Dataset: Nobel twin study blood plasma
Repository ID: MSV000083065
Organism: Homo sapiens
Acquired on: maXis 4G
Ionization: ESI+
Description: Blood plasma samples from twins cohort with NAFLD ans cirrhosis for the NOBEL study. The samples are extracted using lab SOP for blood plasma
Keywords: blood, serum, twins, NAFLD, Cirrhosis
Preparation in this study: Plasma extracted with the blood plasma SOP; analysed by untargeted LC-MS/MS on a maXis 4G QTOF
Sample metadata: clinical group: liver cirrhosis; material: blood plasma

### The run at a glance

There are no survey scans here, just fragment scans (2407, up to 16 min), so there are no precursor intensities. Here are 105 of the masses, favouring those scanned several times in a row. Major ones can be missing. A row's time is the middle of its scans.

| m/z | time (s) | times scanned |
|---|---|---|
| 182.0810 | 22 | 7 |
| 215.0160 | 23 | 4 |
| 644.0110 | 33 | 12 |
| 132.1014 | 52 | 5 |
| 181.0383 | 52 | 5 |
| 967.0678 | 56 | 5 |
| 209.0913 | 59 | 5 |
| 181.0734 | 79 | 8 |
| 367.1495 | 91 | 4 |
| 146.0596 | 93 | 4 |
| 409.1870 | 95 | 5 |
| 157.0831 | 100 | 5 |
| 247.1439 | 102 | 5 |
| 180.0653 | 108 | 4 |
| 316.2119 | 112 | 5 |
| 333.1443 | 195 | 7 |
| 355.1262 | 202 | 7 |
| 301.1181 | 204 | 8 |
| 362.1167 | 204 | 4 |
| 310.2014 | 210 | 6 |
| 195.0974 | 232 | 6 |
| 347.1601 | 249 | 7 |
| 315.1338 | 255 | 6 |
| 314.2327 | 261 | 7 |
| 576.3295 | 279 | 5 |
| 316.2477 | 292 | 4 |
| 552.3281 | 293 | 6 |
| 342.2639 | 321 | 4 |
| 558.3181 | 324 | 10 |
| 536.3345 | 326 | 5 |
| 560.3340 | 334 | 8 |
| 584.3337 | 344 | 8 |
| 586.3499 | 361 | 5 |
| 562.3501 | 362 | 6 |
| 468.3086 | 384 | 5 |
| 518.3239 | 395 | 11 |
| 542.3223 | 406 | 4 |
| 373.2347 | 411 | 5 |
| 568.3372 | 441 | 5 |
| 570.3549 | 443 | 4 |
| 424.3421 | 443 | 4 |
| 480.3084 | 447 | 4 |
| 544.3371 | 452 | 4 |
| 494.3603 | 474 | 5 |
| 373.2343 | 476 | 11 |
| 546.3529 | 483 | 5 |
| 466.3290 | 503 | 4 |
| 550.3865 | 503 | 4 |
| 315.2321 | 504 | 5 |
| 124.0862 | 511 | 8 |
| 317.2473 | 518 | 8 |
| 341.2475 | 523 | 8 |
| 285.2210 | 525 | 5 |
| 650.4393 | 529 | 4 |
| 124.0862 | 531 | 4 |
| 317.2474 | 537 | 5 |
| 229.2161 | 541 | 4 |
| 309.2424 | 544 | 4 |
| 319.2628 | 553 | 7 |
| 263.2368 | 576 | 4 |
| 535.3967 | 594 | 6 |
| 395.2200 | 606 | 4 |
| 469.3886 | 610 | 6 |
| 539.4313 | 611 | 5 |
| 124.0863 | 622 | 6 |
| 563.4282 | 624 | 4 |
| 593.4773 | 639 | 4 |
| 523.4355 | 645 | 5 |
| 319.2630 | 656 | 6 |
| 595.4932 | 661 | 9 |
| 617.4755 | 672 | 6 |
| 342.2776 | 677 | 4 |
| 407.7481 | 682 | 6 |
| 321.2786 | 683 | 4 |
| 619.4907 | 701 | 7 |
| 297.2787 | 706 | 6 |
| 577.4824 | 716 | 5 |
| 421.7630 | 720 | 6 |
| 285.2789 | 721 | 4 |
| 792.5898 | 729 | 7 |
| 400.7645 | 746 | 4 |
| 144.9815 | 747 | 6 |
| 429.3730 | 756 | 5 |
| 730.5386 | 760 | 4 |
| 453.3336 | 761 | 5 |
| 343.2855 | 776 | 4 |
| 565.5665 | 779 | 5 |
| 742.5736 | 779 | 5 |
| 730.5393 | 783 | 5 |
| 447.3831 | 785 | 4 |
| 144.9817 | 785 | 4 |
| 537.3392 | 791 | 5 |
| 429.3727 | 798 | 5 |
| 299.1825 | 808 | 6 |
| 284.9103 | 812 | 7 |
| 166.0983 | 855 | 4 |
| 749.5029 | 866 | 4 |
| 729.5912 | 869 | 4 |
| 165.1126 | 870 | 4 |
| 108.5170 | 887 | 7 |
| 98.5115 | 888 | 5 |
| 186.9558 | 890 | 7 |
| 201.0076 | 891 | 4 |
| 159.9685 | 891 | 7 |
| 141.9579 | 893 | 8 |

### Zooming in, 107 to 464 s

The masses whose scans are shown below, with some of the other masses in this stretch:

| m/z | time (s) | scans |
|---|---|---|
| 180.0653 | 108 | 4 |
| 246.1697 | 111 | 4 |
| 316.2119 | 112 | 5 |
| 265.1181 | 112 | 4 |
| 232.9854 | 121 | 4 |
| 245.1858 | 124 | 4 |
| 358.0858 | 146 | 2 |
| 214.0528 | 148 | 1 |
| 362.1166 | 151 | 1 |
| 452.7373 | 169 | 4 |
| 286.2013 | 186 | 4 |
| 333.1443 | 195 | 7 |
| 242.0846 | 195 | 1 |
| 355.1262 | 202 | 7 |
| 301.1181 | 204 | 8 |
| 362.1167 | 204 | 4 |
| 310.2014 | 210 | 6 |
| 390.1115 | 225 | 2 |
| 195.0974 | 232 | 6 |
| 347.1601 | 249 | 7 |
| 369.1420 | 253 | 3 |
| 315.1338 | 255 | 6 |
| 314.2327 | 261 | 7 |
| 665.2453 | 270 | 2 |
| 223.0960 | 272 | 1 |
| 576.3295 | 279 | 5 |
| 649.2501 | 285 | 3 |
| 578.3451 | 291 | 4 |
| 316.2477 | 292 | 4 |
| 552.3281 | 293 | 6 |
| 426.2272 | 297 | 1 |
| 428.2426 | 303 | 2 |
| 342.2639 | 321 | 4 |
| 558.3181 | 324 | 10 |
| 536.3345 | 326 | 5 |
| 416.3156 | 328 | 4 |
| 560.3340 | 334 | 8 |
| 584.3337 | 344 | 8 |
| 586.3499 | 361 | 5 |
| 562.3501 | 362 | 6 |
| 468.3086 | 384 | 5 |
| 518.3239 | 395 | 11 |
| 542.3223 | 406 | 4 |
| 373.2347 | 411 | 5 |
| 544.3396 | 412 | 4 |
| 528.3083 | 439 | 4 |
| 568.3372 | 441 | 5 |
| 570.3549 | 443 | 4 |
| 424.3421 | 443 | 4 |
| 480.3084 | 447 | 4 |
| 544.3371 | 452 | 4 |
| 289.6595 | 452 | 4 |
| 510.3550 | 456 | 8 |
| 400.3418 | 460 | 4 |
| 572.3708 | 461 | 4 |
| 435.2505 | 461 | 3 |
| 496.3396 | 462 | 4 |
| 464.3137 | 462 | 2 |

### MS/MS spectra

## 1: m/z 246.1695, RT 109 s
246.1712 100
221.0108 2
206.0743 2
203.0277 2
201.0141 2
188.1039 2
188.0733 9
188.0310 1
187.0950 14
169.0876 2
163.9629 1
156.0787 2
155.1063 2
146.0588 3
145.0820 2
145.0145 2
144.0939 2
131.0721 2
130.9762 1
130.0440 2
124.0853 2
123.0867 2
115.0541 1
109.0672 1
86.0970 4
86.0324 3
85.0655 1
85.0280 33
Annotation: Losses from the precursor: C3H9N to 187.0950. Fragments with one fitting formula: 155.1063 C9H15O2+, 85.0280 C4H5O2+. Ranked ion formulas (unconfirmed): C12H24NO4+ 0.31. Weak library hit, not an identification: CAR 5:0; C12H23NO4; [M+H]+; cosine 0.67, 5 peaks.

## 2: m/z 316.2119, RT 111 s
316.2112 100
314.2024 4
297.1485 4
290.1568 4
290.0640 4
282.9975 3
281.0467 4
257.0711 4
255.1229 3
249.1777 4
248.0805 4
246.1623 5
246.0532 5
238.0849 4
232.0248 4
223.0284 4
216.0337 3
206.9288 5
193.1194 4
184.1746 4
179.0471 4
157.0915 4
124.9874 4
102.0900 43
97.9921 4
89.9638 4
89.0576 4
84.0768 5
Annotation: Ion formula probably C16H30NO5+. This scan alone may not settle the call.

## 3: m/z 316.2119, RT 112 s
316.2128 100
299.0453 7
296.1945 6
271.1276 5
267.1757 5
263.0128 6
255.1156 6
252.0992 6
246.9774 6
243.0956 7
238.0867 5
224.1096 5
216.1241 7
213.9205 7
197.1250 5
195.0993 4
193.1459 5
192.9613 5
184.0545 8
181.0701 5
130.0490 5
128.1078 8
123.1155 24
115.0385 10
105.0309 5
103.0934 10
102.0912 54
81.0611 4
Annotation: Fragments with one fitting formula: 130.0490 C5H8NO3+, 115.0385 C5H7O3+, 102.0912 C5H12NO+.

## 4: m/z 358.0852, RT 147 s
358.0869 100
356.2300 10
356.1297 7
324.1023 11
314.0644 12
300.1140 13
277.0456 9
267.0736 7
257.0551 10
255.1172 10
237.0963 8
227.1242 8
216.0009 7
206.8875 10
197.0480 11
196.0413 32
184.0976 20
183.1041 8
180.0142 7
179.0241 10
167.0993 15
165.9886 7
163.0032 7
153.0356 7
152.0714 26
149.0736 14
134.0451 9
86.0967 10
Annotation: Fragments with one fitting formula: 134.0451 C5H4N5+.

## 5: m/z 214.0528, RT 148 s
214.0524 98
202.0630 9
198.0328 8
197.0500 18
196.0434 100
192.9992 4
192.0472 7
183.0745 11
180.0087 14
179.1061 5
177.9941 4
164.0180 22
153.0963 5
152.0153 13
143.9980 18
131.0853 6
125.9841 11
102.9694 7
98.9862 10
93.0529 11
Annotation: Ion formula probably C9H12NO3S+. This spectrum alone may not be enough to confirm it.

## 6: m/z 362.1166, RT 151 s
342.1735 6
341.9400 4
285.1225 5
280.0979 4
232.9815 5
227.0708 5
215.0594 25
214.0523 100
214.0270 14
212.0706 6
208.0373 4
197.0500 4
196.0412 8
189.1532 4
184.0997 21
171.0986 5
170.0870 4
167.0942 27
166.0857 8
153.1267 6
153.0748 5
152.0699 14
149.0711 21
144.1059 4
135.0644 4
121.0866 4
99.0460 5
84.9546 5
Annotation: [M+H]+ of C17H19N3O4S. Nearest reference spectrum 5-hydroxyomeprazole, [nH]1c(S(=O)Cc2ncc(CO)c(OC)c2C)nc2cc(OC)ccc12; the fit is partial, so an isomer is as likely.
Annotated peaks: m/z 149.0711 C8H9N2O+ | m/z 152.0699 C8H10NO2+ | m/z 166.0857 C9H12NO2+ | m/z 167.0942 C9H13NO2+• | m/z 184.0997 C12H12N2+• | m/z 196.0412 C9H10NO2S+ | m/z 214.0523 C9H12NO3S+

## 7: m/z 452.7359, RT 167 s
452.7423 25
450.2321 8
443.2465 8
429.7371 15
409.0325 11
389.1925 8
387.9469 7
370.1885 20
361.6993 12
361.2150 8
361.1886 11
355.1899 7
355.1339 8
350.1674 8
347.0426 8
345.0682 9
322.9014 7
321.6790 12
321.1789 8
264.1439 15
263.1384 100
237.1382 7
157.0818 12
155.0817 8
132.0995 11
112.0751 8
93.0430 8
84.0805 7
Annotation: Fragments with one fitting formula: 112.0751 C6H10NO+, 84.0805 C5H10N+.

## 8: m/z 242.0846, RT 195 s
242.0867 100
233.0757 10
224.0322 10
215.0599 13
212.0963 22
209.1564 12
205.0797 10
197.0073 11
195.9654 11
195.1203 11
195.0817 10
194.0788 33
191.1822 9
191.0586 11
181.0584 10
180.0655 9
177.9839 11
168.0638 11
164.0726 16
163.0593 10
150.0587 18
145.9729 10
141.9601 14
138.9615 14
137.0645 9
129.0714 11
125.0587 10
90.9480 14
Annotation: Fragments with one fitting formula: 163.0593 C6H11O5+, 125.0587 C7H9O2+. Possible markers: 163.0593 (hexose oxonium).

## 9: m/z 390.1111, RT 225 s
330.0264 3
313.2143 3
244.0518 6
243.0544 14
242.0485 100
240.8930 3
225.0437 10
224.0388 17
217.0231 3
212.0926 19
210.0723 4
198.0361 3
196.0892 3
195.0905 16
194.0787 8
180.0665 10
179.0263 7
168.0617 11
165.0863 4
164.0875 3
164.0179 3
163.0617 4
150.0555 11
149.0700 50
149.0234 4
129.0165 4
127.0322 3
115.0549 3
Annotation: Ion formula probably C18H20N3O5S+.

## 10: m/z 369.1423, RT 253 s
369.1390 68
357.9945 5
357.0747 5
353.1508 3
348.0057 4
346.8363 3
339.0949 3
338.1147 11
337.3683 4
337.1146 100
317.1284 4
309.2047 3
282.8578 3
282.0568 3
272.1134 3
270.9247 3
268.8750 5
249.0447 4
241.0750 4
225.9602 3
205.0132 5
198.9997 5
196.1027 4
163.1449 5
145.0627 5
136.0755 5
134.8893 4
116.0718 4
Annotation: Likely formula C18H22N2O5 ([M+Na]+, ion C18H22N2NaO5+). This ion alone may not settle the call.
Annotated peaks: m/z 136.0755 C8H10NO+ | m/z 145.0627 C8H10NaO+ | m/z 337.1146 C17H18N2NaO4+ (loss of CH4O) | m/z 369.1390 C18H22N2NaO5+ (precursor)

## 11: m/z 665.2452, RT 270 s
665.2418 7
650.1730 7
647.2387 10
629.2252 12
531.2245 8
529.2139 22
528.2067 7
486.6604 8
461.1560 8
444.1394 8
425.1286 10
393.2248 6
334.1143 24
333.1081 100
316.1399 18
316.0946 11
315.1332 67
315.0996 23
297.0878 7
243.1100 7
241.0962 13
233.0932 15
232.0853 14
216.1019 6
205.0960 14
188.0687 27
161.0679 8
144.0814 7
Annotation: Ranked ion formulas (unconfirmed): C34H41N4O6S2+ 0.24.

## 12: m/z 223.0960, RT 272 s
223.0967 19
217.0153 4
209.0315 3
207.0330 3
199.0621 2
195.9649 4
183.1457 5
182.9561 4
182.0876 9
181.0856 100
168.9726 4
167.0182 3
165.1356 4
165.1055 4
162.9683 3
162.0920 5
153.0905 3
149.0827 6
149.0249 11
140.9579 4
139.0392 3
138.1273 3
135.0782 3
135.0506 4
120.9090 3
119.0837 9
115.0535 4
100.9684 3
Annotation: Composition C12H15O4+; not identified further.
Annotated peaks: m/z 181.0856 C10H13O3+ (loss of C2H2O) | m/z 223.0967 C12H15O4+ (precursor)

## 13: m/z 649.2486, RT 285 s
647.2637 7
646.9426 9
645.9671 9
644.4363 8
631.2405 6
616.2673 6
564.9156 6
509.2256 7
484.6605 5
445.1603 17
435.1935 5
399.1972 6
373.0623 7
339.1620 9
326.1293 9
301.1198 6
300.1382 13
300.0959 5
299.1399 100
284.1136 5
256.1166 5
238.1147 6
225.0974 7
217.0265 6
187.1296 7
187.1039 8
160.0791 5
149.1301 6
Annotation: Formula only (level 4): C35H30F2N8O3, [M+H]+.
Annotated peaks: m/z 187.1296 C6H15N6O+ | m/z 225.0974 C9H13N4O3+ | m/z 238.1147 C12H14F2N3+ | m/z 299.1399 C15H16FN6+ | m/z 300.1382 C18H19FNO2+ | m/z 339.1620 C16H21F2N4O2+ | m/z 445.1603 C28H23F2O3+

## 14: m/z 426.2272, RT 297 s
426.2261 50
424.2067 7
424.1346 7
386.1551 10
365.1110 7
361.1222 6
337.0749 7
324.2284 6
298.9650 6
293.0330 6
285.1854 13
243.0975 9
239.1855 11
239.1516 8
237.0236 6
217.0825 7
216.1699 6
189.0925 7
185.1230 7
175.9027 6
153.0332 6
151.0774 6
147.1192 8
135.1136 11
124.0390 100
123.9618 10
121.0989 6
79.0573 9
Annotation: Ion formula probably C25H32NO5+.
Annotated peaks: m/z 124.0390 C6H6NO2+ | m/z 426.2261 C25H32NO5+ (precursor)

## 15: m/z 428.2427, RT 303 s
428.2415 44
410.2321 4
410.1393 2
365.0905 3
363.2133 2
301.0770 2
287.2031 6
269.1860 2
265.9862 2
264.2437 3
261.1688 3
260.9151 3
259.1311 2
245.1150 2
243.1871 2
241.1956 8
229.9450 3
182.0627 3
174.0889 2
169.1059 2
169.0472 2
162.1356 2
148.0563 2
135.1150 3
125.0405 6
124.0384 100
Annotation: Likely formula C25H33NO5 ([M+H]+, ion C25H34NO5+).
Annotated peaks: m/z 124.0384 C6H6NO2+ | m/z 428.2415 C25H34NO5+ (precursor)

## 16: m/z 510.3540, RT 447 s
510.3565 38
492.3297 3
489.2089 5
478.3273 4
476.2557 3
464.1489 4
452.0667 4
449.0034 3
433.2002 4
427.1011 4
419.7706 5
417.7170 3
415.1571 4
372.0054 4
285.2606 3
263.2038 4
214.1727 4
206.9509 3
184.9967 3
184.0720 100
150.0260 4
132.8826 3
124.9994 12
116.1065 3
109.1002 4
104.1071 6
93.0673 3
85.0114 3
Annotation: [M+H]+ of LPC 17:0, C25H52NO7P (rule-based lipid annotation). Branching and the place of the chain on the backbone are not determined.
Annotated peaks: m/z 104.1071 C5H14NO+ | m/z 124.9994 C2H6O4P+ | m/z 184.0720 C5H15NO4P+ | m/z 510.3565 C25H53NO7P+ (precursor)

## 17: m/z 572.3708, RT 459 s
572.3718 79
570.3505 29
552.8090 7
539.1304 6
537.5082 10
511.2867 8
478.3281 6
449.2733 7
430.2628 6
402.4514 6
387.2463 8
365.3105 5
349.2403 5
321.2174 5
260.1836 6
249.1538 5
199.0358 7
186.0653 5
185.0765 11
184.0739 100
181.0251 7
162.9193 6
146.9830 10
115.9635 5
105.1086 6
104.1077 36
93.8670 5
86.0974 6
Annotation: Composition C30H55NO7P+; not identified further.

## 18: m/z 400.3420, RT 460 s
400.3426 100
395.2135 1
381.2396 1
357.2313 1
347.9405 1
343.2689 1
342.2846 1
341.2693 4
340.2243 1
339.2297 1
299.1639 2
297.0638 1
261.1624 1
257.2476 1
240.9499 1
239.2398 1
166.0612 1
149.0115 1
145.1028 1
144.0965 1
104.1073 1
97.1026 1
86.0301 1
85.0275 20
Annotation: Composition C23H46NO4+; not identified further. This scan alone may not settle the call.
Annotated peaks: m/z 85.0275 C4H5O2+ | m/z 400.3426 C23H46NO4+ (precursor)

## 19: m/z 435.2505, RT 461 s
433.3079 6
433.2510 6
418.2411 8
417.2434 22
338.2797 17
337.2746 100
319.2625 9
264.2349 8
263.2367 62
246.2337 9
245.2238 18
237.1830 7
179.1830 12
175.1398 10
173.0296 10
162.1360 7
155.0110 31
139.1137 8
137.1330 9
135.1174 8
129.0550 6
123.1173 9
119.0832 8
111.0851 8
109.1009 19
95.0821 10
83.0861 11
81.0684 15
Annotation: Composition C21H40O7P+; not identified further. This scan alone may not settle the call.

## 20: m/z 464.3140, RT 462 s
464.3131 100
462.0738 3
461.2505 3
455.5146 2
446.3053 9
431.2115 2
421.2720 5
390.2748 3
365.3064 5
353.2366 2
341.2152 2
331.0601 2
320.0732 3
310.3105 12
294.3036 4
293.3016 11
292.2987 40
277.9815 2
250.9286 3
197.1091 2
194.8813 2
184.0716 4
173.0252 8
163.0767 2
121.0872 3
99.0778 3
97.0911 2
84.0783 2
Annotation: Likely formula C23H46NO6P ([M+H]+, ion C23H47NO6P+).

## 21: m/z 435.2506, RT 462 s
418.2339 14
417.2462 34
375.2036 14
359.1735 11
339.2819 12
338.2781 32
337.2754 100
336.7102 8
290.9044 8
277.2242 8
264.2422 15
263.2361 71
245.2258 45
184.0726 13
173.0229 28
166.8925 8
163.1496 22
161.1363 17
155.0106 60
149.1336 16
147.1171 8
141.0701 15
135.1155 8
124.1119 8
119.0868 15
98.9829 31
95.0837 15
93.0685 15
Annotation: Composition C21H40O7P+; not identified further. This scan alone may not settle the call.

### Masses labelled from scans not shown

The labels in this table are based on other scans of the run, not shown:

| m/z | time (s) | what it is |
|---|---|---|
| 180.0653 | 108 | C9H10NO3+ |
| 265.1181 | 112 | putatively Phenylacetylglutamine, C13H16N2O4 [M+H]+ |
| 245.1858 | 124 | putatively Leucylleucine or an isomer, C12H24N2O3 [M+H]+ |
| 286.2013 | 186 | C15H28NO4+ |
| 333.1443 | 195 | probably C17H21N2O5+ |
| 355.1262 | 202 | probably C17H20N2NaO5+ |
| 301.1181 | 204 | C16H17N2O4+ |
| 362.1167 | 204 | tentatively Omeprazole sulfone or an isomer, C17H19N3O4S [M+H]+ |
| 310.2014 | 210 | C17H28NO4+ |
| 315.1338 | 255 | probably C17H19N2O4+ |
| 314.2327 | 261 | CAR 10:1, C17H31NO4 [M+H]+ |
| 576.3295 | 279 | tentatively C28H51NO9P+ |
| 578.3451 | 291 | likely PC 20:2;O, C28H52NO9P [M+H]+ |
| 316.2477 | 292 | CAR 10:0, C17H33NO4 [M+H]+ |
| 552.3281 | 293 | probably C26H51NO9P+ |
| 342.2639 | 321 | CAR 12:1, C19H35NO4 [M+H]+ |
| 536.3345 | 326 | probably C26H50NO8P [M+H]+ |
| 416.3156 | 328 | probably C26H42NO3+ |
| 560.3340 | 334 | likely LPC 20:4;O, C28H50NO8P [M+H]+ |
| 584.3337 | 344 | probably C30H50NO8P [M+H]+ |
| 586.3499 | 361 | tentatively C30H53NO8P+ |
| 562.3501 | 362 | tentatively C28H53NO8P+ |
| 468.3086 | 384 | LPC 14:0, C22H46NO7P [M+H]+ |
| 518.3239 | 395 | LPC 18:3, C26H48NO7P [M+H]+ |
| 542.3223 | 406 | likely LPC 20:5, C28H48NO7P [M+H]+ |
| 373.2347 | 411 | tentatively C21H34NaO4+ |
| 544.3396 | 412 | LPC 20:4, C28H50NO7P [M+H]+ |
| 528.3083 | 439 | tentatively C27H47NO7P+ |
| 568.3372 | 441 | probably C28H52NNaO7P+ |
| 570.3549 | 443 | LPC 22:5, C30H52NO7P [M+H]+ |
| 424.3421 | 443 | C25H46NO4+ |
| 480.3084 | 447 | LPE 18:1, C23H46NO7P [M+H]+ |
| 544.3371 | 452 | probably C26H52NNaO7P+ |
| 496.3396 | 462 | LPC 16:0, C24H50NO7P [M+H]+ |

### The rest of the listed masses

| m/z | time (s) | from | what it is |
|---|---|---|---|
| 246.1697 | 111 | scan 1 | unlabelled |
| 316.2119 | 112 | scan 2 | tentatively C16H30NO5+ |
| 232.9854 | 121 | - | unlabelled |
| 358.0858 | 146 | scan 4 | unlabelled |
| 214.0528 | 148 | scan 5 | tentatively C9H12NO3S+ |
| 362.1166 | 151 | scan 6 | tentatively 5-hydroxyomeprazole or an isomer, C17H19N3O4S [M+H]+ |
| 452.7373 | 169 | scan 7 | unlabelled |
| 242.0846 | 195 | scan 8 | unlabelled |
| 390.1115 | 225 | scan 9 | tentatively C18H20N3O5S+ |
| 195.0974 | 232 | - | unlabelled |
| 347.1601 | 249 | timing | probably [M+H]+ of the molecule that gives 369.1420 (C18H22N2O5) |
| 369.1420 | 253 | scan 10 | probably C18H22N2O5 [M+Na]+ |
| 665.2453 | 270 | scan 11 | unlabelled |
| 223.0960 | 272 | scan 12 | C12H15O4+ |
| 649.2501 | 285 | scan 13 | probably C35H30F2N8O3 [M+H]+ |
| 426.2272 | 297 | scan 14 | tentatively C25H32NO5+ |
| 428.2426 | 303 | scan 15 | probably C25H33NO5 [M+H]+ |
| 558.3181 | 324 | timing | probably [M+Na]+ of the molecule that gives 536.3345 (C26H50NO8P) |
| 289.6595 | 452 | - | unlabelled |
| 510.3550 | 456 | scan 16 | LPC 17:0, C25H52NO7P [M+H]+ |
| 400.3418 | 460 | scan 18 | probably C23H46NO4+ |
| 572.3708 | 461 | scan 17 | probably C30H55NO7P+ |
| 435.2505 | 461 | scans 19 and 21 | probably C21H40O7P+ |
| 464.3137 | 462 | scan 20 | probably C23H46NO6P [M+H]+ |

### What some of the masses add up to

- At 253 s, 2 masses probably come from one molecule, C18H22N2O5: 369.1420 [M+Na]+ and 347.1601 [M+H]+.
- At 326 s, 2 masses probably come from one molecule, C26H50NO8P: 536.3345 [M+H]+ and 558.3181 [M+Na]+.